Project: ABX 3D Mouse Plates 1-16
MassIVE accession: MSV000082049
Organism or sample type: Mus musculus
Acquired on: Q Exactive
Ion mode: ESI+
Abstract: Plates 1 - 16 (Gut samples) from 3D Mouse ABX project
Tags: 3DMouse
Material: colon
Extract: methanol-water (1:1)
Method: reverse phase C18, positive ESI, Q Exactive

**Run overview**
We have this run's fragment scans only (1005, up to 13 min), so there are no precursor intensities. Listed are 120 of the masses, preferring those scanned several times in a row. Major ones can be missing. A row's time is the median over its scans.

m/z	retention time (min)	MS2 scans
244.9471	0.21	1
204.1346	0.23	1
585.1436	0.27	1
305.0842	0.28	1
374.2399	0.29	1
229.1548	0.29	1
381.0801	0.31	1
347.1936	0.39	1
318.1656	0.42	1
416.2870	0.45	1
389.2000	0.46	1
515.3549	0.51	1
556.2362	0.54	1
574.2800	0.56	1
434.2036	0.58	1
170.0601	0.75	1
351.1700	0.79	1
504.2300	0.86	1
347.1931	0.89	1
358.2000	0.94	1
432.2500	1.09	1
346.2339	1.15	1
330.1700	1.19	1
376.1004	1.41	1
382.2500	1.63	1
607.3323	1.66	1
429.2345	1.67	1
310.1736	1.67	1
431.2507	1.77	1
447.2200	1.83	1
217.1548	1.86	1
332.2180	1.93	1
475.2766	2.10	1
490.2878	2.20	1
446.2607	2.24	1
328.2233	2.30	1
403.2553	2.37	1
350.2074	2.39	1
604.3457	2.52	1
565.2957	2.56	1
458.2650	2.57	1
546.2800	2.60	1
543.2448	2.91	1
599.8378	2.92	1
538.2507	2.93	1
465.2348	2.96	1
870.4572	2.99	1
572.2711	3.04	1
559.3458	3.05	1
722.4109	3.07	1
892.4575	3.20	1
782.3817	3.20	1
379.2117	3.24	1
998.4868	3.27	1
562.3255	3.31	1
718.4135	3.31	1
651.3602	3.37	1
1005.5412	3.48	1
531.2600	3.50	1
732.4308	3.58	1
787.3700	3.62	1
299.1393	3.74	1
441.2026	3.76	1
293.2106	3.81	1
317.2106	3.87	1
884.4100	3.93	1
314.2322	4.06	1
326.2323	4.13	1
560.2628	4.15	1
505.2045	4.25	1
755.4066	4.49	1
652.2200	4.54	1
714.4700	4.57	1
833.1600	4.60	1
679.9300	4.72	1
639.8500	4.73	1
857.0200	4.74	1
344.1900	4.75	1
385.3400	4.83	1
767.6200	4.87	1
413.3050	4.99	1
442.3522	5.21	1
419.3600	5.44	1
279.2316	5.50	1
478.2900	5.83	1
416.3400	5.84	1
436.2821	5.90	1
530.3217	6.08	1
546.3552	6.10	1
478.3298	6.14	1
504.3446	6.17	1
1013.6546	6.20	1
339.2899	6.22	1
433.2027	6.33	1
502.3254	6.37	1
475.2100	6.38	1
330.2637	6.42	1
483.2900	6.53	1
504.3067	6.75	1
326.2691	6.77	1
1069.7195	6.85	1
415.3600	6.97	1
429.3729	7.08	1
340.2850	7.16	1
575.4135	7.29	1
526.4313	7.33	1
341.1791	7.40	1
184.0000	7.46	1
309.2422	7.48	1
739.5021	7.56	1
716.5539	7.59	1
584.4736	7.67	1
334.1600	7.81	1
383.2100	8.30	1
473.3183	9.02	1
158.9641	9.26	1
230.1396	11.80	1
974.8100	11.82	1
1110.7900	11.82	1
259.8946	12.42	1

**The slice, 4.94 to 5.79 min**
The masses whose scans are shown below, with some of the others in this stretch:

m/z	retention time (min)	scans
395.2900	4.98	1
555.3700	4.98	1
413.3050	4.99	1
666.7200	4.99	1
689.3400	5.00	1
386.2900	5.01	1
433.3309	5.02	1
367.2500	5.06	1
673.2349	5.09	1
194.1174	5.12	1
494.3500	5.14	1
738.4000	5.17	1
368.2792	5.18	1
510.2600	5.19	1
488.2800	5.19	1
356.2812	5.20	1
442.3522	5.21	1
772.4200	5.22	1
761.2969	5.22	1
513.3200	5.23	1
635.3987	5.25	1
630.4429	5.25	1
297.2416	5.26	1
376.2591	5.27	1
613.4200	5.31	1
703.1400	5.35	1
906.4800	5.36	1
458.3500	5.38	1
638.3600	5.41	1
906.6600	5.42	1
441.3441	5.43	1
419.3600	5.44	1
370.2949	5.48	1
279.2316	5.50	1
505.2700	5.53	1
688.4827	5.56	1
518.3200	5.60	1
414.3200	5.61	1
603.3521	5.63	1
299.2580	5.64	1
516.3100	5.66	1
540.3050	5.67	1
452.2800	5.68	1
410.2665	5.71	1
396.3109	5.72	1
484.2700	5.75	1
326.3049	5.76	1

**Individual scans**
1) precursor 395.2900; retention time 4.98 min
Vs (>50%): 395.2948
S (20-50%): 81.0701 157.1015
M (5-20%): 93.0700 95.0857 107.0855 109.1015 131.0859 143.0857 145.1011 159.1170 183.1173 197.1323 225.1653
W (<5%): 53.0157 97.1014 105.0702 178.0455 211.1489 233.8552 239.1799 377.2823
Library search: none. Formula: undetermined. Fragments with one fitting formula: 159.1170 C12H15+, 157.1015 C12H13+, 145.1011 C11H13+, 143.0857 C11H11+, 131.0859 C10H11+, 109.1015 C8H13+, 107.0855 C8H11+, 105.0702 C8H9+, 97.1014 C7H13+, 95.0857 C7H11+, 93.0700 C7H9+, 81.0701 C6H9+.

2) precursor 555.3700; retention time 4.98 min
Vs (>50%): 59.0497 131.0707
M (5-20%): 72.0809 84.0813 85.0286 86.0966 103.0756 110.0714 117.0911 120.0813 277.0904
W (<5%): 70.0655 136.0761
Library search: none. Formula: undetermined. Fragments with one fitting formula: 131.0707 C6H11O3+, 120.0813 C8H10N+, 117.0911 C6H13O2+, 110.0714 C5H8N3+, 103.0756 C5H11O2+, 86.0966 C5H12N+, 85.0286 C4H5O2+, 84.0813 C5H10N+, 72.0809 C4H10N+, 59.0497 C3H7O+.

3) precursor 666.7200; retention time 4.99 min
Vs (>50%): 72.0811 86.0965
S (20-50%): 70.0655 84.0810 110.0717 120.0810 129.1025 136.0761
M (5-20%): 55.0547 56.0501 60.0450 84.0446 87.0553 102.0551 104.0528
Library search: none. Formula: undetermined. Fragments with one fitting formula: 136.0761 C8H10NO+, 129.1025 C6H13N2O+, 120.0810 C8H10N+, 102.0551 C4H8NO2+, 87.0553 C3H7N2O+, 86.0965 C5H12N+, 84.0810 C5H10N+, 84.0446 C4H6NO+, 72.0811 C4H10N+, 70.0655 C4H8N+, 60.0450 C2H6NO+, 56.0501 C3H6N+, 55.0547 C4H7+. Commonly read as 136.0761 (tyrosine immonium), 120.0810 (phenylalanine immonium), 86.0965 (leucine or isoleucine immonium), though other structures fit.

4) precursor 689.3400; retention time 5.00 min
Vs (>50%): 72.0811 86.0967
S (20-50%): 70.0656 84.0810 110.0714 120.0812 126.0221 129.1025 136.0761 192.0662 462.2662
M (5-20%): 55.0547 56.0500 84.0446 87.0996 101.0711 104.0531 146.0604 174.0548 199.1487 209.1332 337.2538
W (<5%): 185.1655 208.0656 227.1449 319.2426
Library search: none. Formula: undetermined. Fragments with one fitting formula: 136.0761 C8H10NO+, 129.1025 C6H13N2O+, 120.0812 C8H10N+, 110.0714 C5H8N3+, 101.0711 C4H9N2O+, 86.0967 C5H12N+, 84.0810 C5H10N+, 84.0446 C4H6NO+, 72.0811 C4H10N+, 70.0656 C4H8N+, 56.0500 C3H6N+, 55.0547 C4H7+. Commonly read as 136.0761 (tyrosine immonium), 120.0812 (phenylalanine immonium), 110.0714 (histidine immonium), though other structures fit.

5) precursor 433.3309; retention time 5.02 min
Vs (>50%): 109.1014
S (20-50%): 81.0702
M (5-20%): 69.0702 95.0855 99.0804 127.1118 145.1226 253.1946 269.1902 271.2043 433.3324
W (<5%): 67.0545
Composition C27H45O4+; not identified further. Confidence 0.96. Likely class: Steroids and steroid derivatives.
Peak formulas, by exact mass:
m/z 433.3324 C27H45O4+ (precursor)
m/z 145.1226 C8H17O2+
m/z 127.1118 C8H15O+
m/z 109.1014 C8H13+
m/z 99.0804 C6H11O+
m/z 95.0855 C7H11+
m/z 81.0702 C6H9+
m/z 69.0702 C5H9+
m/z 67.0545 C5H7+
Chance of each structure for C27H44O4 [M+H]+:
C=C1CCC(O)CC1=CC=C1CCCC2(C)C1CCC2(O)C(C)(O)CCC(O)C(C)C (6%)
C=C1CCC(O)CC1=CC=C1CCCC2(C)C1CCC2(O)C(C)(O)CC(O)CC(C)C (6%)
C=C1C(=CC=C2CCCC3(C)C2CCC3C(C)C(O)CCC(C)(C)O)CC(O)CC1O (4%)
C=C1CCC(O)CC1=CC=C1CCCC2(C)C1CCC2(O)C(C)(O)CCCC(C)(C)O (3%)
other (81%)

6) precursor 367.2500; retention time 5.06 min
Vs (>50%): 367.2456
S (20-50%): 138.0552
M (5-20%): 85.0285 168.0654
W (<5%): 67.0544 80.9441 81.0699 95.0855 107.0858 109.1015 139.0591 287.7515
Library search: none. Formula: undetermined. Fragments with one fitting formula: 138.0552 C7H8NO2+, 109.1015 C8H13+, 107.0858 C8H11+, 95.0855 C7H11+, 85.0285 C4H5O2+, 81.0699 C6H9+, 67.0544 C5H7+.

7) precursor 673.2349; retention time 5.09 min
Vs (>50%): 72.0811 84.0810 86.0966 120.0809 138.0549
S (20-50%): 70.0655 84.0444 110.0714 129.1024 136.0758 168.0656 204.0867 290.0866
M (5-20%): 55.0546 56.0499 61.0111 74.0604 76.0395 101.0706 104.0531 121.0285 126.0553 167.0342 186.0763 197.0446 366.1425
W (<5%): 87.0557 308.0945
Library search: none. Formula: undetermined. Fragments with one fitting formula: 136.0758 C8H10NO+, 129.1024 C6H13N2O+, 126.0553 C6H8NO2+, 120.0809 C8H10N+, 110.0714 C5H8N3+, 101.0706 C4H9N2O+, 86.0966 C5H12N+, 84.0810 C5H10N+, 84.0444 C4H6NO+, 76.0395 C2H6NO2+, 74.0604 C3H8NO+, 72.0811 C4H10N+, 70.0655 C4H8N+, 56.0499 C3H6N+, 55.0546 C4H7+. Commonly read as 136.0758 (tyrosine immonium), 120.0809 (phenylalanine immonium), 110.0714 (histidine immonium), though other structures fit.

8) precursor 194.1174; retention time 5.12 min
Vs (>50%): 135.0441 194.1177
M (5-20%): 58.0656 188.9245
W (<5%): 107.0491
Tentatively (4-carboxyphenyl)methyl-trimethylazanium, C[N+](C)(C)Cc1ccc(C(=O)O)cc1 (C11H16NO2, [M]+). Confidence 0.58.
Peak formulas, by exact mass:
m/z 194.1177 C11H16NO2+ (precursor)
m/z 135.0441 C8H7O2+ (C3H9N lost)
m/z 107.0491 C7H7O+ (C4H9NO lost)
m/z 58.0656 C3H8N+
Chance of each structure for C11H16NO2 [M]+:
(4-carboxyphenyl)methyl-trimethylazanium, C[N+](C)(C)Cc1ccc(C(=O)O)cc1 (58%)
(3-carboxyphenyl)methyl-trimethylazanium, C[N+](C)(C)Cc1cccc(C(=O)O)c1 (6%)
other (36%)

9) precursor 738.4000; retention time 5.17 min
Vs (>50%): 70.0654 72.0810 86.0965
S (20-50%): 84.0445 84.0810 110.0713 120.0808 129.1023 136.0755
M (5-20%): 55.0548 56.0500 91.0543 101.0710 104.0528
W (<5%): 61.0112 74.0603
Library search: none. Formula: undetermined. Fragments with one fitting formula: 129.1023 C6H13N2O+, 120.0808 C8H10N+, 110.0713 C5H8N3+, 101.0710 C4H9N2O+, 91.0543 C7H7+, 86.0965 C5H12N+, 84.0810 C5H10N+, 84.0445 C4H6NO+, 72.0810 C4H10N+, 70.0654 C4H8N+, 56.0500 C3H6N+, 55.0548 C4H7+. Commonly read as 120.0808 (phenylalanine immonium), 110.0713 (histidine immonium), 86.0965 (leucine or isoleucine immonium), though other structures fit.

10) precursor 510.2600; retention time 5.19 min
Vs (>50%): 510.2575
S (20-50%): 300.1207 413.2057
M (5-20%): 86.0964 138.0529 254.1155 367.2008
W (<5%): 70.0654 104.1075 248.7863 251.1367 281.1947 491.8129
Likely formula C26H37N3O6 ([M+Na]+, ion C26H37N3NaO6+). Confidence 0.78.
Peak formulas, by exact mass:
m/z 510.2575 C26H37N3NaO6+ (precursor)
m/z 254.1155 C14H17NNaO2+
m/z 251.1367 C11H20N2NaO3+
m/z 138.0529 C5H9NNaO2+
m/z 104.1075 C5H14NO+
m/z 86.0964 C5H12N+
m/z 70.0654 C4H8N+

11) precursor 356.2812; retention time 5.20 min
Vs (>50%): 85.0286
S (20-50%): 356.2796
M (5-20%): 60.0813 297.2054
Lipid: CAR 13:1 (C20H37NO4, [M+H]+). Double-bond position and branching are not determined.
Peak formulas, by exact mass:
m/z 356.2796 C20H38NO4+ (precursor)
m/z 297.2054 C17H29O4+ (C3H9N lost)
m/z 85.0286 C4H5O2+
m/z 60.0813 C3H10N+

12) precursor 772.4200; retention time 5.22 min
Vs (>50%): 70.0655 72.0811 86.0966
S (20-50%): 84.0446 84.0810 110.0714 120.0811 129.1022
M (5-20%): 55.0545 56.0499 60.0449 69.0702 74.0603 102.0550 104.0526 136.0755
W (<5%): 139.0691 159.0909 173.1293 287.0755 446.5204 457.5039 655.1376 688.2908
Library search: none. Formula: undetermined. Fragments with one fitting formula: 120.0811 C8H10N+, 110.0714 C5H8N3+, 102.0550 C4H8NO2+, 86.0966 C5H12N+, 84.0810 C5H10N+, 84.0446 C4H6NO+, 74.0603 C3H8NO+, 72.0811 C4H10N+, 70.0655 C4H8N+, 69.0702 C5H9+, 60.0449 C2H6NO+, 56.0499 C3H6N+, 55.0545 C4H7+. Commonly read as 120.0811 (phenylalanine immonium), 110.0714 (histidine immonium), 86.0966 (leucine or isoleucine immonium), though other structures fit.

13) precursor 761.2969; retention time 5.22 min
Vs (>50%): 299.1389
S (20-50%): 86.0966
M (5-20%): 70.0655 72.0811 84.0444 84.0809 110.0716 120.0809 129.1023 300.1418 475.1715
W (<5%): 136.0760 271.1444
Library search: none. Formula: undetermined. Fragments with one fitting formula: 129.1023 C6H13N2O+, 120.0809 C8H10N+, 86.0966 C5H12N+, 84.0809 C5H10N+, 84.0444 C4H6NO+, 72.0811 C4H10N+, 70.0655 C4H8N+. Commonly read as 86.0966 (leucine or isoleucine immonium), 70.0655 (proline immonium), though other structures fit.

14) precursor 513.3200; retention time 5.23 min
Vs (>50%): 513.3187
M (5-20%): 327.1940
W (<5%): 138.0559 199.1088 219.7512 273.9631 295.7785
Likely formula C29H46O6 ([M+Na]+, ion C29H46NaO6+). This scan alone may not settle the call. Confidence 0.74.
Peak formulas, by exact mass:
m/z 513.3187 C29H46NaO6+ (precursor)
m/z 327.1940 C19H28NaO3+
m/z 199.1088 C12H16NaO+
Chance of each structure for C29H46O6 [M+Na]+:
C=C(C)C(CC(O)C(C)(O)C1CCC2C3=CC(=O)C4CC(O)C(O)CC4(C)C3CCC21C)C(C)O (10%)
other (90%)

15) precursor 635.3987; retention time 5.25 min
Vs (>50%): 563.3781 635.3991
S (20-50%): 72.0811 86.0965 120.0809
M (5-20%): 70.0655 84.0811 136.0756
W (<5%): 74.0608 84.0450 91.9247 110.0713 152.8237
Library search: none. Formula: undetermined. Fragments with one fitting formula: 120.0809 C8H10N+, 110.0713 C5H8N3+, 86.0965 C5H12N+, 84.0811 C5H10N+, 84.0450 C4H6NO+, 72.0811 C4H10N+, 70.0655 C4H8N+. Commonly read as 120.0809 (phenylalanine immonium), 86.0965 (leucine or isoleucine immonium), 84.0811 (lysine or pipecolate immonium), though other structures fit.

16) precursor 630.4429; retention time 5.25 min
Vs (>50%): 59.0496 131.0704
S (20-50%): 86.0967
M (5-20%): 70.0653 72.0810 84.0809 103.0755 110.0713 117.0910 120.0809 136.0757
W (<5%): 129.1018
Ion formula probably C30H64NO12+. Confidence 0.57.
Peak formulas, by exact mass:
m/z 131.0704 C6H11O3+
m/z 117.0910 C6H13O2+
m/z 103.0755 C5H11O2+
m/z 59.0496 C3H7O+

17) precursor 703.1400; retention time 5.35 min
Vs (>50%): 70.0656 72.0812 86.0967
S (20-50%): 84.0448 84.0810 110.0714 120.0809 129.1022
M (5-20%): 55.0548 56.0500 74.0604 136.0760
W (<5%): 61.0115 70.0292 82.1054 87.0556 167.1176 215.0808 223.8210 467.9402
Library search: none. Formula: undetermined. Fragments with one fitting formula: 136.0760 C8H10NO+, 120.0809 C8H10N+, 110.0714 C5H8N3+, 86.0967 C5H12N+, 84.0810 C5H10N+, 84.0448 C4H6NO+, 74.0604 C3H8NO+, 72.0812 C4H10N+, 70.0656 C4H8N+, 56.0500 C3H6N+, 55.0548 C4H7+. Commonly read as 120.0809 (phenylalanine immonium), 110.0714 (histidine immonium), 86.0967 (leucine or isoleucine immonium), though other structures fit.

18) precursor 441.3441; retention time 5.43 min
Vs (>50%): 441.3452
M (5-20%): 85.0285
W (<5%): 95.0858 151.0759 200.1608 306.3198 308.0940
Composition C26H46N2NaO2+; not identified further. Another ion of the same compound would help confirm this. Confidence 0.93.
Peak formulas, by exact mass:
m/z 441.3452 C26H46N2NaO2+ (precursor)
m/z 151.0759 C9H11O2+
m/z 95.0858 C7H11+
m/z 85.0285 C4H5O2+

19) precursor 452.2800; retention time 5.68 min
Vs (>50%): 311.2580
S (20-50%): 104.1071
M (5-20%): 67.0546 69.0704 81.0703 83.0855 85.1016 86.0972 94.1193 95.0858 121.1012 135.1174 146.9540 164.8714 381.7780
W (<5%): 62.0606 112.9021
Lipid LPE 16:1 (C21H42NO7P, [M+H]+); chains and positions are not fixed. Confidence 0.96.
Peak formulas, by exact mass:
m/z 311.2580 C19H35O3+
m/z 135.1174 C10H15+
m/z 121.1012 C9H13+
m/z 104.1071 C5H14NO+
m/z 95.0858 C7H11+
m/z 86.0972 C5H12N+
m/z 85.1016 C6H13+
m/z 83.0855 C6H11+
m/z 81.0703 C6H9+
m/z 69.0704 C5H9+
m/z 67.0546 C5H7+
m/z 62.0606 C2H8NO+

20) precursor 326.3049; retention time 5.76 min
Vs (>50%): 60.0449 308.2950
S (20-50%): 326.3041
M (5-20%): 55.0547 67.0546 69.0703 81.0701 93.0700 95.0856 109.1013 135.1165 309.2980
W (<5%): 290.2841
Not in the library, but it fragments like NAE 18:0 (CCCCCCCCCCCCCCCCCC(=O)NCCO) offset by -2.0157 = -H2. Formula C20H39NO2, [M+H]+. The formula is firmer than the structure.
Peak formulas, by exact mass:
m/z 326.3041 C20H40NO2+ (precursor)
m/z 308.2950 C20H38NO+ (H2O lost)
m/z 95.0856 C7H11+
m/z 93.0700 C7H9+
m/z 81.0701 C6H9+
m/z 69.0703 C5H9+
m/z 67.0546 C5H7+
m/z 60.0449 C2H6NO+
m/z 55.0547 C4H7+

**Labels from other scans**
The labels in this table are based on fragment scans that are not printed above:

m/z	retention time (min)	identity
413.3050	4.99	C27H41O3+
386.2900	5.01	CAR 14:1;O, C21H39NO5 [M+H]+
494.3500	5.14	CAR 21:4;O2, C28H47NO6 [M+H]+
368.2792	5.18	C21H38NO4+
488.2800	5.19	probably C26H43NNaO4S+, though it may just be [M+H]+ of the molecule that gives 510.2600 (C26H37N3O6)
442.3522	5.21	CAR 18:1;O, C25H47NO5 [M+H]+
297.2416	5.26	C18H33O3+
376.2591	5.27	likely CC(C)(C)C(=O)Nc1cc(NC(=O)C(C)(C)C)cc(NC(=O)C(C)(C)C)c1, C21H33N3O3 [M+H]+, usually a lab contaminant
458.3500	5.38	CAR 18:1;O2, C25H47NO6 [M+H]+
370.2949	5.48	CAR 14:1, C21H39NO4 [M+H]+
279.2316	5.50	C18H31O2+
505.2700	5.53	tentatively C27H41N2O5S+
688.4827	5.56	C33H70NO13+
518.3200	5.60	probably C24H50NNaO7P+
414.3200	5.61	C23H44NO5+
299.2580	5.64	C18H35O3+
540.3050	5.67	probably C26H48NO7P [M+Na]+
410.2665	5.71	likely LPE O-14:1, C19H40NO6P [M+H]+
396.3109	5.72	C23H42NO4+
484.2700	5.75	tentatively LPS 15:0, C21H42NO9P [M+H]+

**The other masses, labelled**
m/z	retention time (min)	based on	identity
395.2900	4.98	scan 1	unlabelled
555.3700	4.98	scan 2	unlabelled
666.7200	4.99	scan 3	unlabelled
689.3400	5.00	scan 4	unlabelled
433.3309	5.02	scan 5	C27H45O4+
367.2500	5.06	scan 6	unlabelled
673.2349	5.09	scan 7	unlabelled
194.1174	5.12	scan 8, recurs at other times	tentatively (4-carboxyphenyl)methyl-trimethylazanium, C11H16NO2 [M]+, usually a lab contaminant (perhaps background, or a peak's tail)
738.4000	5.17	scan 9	unlabelled
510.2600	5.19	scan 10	probably C26H37N3O6 [M+Na]+
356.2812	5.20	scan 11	CAR 13:1, C20H37NO4 [M+H]+
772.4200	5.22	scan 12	unlabelled
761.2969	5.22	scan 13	unlabelled
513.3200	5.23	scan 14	probably C29H46O6 [M+Na]+
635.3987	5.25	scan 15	unlabelled
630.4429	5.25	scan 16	tentatively C30H64NO12+
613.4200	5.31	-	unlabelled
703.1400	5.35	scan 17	unlabelled
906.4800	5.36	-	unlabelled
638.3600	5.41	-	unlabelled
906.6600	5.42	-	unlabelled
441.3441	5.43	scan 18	probably C26H46N2NaO2+
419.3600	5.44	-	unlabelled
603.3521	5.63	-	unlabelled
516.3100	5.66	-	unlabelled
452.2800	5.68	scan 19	LPE 16:1, C21H42NO7P [M+H]+
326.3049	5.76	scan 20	probably C20H39NO2 [M+H]+